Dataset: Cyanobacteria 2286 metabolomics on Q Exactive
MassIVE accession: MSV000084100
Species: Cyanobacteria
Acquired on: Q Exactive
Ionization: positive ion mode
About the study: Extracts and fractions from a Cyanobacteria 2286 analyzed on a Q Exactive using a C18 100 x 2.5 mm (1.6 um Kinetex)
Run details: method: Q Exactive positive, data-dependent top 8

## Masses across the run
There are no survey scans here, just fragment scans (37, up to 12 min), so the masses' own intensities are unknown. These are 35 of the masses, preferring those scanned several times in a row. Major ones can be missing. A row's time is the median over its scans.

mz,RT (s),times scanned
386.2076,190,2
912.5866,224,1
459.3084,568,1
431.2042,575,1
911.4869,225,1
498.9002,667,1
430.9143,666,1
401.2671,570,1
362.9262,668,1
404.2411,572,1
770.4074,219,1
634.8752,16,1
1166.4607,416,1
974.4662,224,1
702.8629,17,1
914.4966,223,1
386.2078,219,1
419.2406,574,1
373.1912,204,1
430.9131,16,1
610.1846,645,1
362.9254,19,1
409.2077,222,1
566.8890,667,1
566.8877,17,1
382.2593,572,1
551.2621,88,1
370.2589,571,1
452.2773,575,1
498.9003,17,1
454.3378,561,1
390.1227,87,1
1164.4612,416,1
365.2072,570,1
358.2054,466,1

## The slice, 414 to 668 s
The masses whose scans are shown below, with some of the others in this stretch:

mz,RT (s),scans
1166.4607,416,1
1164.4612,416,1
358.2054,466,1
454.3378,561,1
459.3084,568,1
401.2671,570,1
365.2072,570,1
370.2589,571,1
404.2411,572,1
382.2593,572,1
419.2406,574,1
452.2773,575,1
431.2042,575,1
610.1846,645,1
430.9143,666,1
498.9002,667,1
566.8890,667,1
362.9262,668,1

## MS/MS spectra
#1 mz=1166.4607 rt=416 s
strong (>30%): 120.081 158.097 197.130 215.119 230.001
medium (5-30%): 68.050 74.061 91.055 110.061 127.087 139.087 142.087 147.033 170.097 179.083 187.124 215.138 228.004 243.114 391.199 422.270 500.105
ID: Small ions: 170.097 C12H12N+, 158.097 C11H12N+, 142.087 C7H12NO2+, 139.087 C7H11N2O+, 127.087 C6H11N2O+, 120.081 C8H10N+, 110.061 C6H8NO+, 91.055 C7H7+, 74.061 C3H8NO+, 68.050 C4H6N+. Commonly read as 120.081 (phenylalanine immonium), though other structures fit.

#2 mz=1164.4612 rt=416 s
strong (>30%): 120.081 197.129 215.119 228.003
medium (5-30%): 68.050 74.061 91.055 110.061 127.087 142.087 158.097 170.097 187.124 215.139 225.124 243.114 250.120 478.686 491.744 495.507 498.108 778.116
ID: Small ions: 170.097 C12H12N+, 158.097 C11H12N+, 120.081 C8H10N+, 110.061 C6H8NO+, 91.055 C7H7+, 74.061 C3H8NO+, 68.050 C4H6N+. Commonly read as 120.081 (phenylalanine immonium), though other structures fit.

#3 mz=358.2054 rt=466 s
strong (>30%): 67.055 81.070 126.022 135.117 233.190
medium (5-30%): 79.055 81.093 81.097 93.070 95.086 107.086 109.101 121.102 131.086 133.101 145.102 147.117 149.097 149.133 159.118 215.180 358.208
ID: A weak lead: FA 16:3 amide of taurine, C18H31NO4S, [M+H]+.
Peak formulas, by exact mass: m/z 358.208 precursor; m/z 233.190 C16H25O+ (loss of C2H7NO3S); m/z 215.180 C16H23+; m/z 159.118 C12H15+; m/z 149.133 C11H17+; m/z 149.097 C10H13O+; m/z 147.117 C11H15+; m/z 145.102 C11H13+; m/z 135.117 C10H15+; m/z 133.101 C10H13+; m/z 131.086 C10H11+; m/z 126.022 C2H8NO3S+; m/z 121.102 C9H13+; m/z 109.101 C8H13+; m/z 107.086 C8H11+; m/z 95.086 C7H11+; m/z 93.070 C7H9+; m/z 81.070 C6H9+; m/z 79.055 C6H7+; m/z 67.055 C5H7+

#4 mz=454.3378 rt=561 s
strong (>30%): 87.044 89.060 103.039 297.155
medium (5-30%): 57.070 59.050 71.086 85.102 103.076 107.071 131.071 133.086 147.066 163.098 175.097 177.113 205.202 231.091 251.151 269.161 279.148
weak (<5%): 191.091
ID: Tentatively CCCCCCCCCCOCCOCCOCCOCCOCCOCC(=O)O or a related isomer (C22H44O8, [M+NH4]+). Likely class: Carboxylic acids and derivatives.
Peak formulas, by exact mass: m/z 297.155 C12H25O8+ (loss of C10H23N); m/z 269.161 C11H25O7+ (loss of C11H23NO); m/z 191.091 C8H15O5+; m/z 177.113 C8H17O4+; m/z 175.097 C8H15O4+; m/z 147.066 C6H11O4+; m/z 133.086 C6H13O3+; m/z 131.071 C6H11O3+; m/z 107.071 C4H11O3+; m/z 103.076 C5H11O2+; m/z 103.039 C4H7O3+; m/z 89.060 C4H9O2+; m/z 87.044 C4H7O2+; m/z 85.102 C6H13+; m/z 71.086 C5H11+; m/z 59.050 C3H7O+; m/z 57.070 C4H9+

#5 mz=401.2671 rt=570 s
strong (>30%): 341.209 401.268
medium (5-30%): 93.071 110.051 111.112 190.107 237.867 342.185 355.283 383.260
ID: Ion formula probably C23H38NaO4+.
Peak formulas, by exact mass: m/z 401.268 precursor; m/z 341.209 C20H30NaO3+ (loss of C3H8O)
Ranked candidates for C23H38O4 [M+Na]+: CCCCCCC=CC1CCC(=O)C1CC=CCCC(OCCC)C(=O)O: 12%; not listed: 88%

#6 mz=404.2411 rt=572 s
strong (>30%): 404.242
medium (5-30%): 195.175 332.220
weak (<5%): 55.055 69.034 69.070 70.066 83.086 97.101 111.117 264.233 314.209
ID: Ion formula probably C21H35NNaO5+.
Peak formulas, by exact mass: m/z 404.242 precursor; m/z 332.220 C18H31NNaO3+ (loss of C3H4O2); m/z 314.209 C18H29NNaO2+ (loss of C3H6O3); m/z 264.233 C17H30NO+ (loss of C4H5NaO4); m/z 195.175 C13H23O+; m/z 97.101 C7H13+; m/z 83.086 C6H11+; m/z 70.066 C4H8N+; m/z 69.070 C5H9+; m/z 69.034 C4H5O+; m/z 55.055 C4H7+

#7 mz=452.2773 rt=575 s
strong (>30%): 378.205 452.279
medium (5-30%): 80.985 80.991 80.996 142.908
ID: Ion formula probably C26H39NNaO4+. Likely class: Prenol lipids.
Peak formulas, by exact mass: m/z 452.279 precursor; m/z 378.205 C22H29NNaO3+ (loss of C4H10O); m/z 80.996 C2H2NaO2+

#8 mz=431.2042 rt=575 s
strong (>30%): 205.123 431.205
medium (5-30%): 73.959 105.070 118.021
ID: Ion formula probably C22H32NaO7+.
Peak formulas, by exact mass: m/z 431.205 precursor; m/z 205.123 C13H17O2+; m/z 105.070 C8H9+

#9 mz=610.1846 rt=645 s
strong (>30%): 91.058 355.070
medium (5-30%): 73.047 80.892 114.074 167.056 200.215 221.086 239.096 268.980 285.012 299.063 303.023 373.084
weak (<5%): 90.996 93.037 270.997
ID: Reads as siloxane background ion.

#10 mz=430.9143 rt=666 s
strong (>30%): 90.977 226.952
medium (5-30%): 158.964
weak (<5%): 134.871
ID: Reads as salt cluster ion.

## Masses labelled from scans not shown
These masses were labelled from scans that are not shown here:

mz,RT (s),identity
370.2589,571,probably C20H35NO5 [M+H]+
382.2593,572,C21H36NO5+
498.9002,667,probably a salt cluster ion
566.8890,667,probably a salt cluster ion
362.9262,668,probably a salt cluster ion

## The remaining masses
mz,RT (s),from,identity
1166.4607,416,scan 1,unlabelled
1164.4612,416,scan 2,unlabelled
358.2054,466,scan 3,"tentatively FA 16:3 amide of taurine, C18H31NO4S [M+H]+"
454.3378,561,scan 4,"tentatively CCCCCCCCCCOCCOCCOCCOCCOCCOCC(=O)O or an isomer, C22H44O8 [M+NH4]+, usually a lab contaminant"
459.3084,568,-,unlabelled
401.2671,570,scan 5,tentatively C23H38NaO4+
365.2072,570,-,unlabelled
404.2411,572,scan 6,tentatively C21H35NNaO5+
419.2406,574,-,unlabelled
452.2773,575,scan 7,tentatively C26H39NNaO4+
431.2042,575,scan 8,tentatively C22H32NaO7+
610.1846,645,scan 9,probably a siloxane background ion
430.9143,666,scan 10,probably a salt cluster ion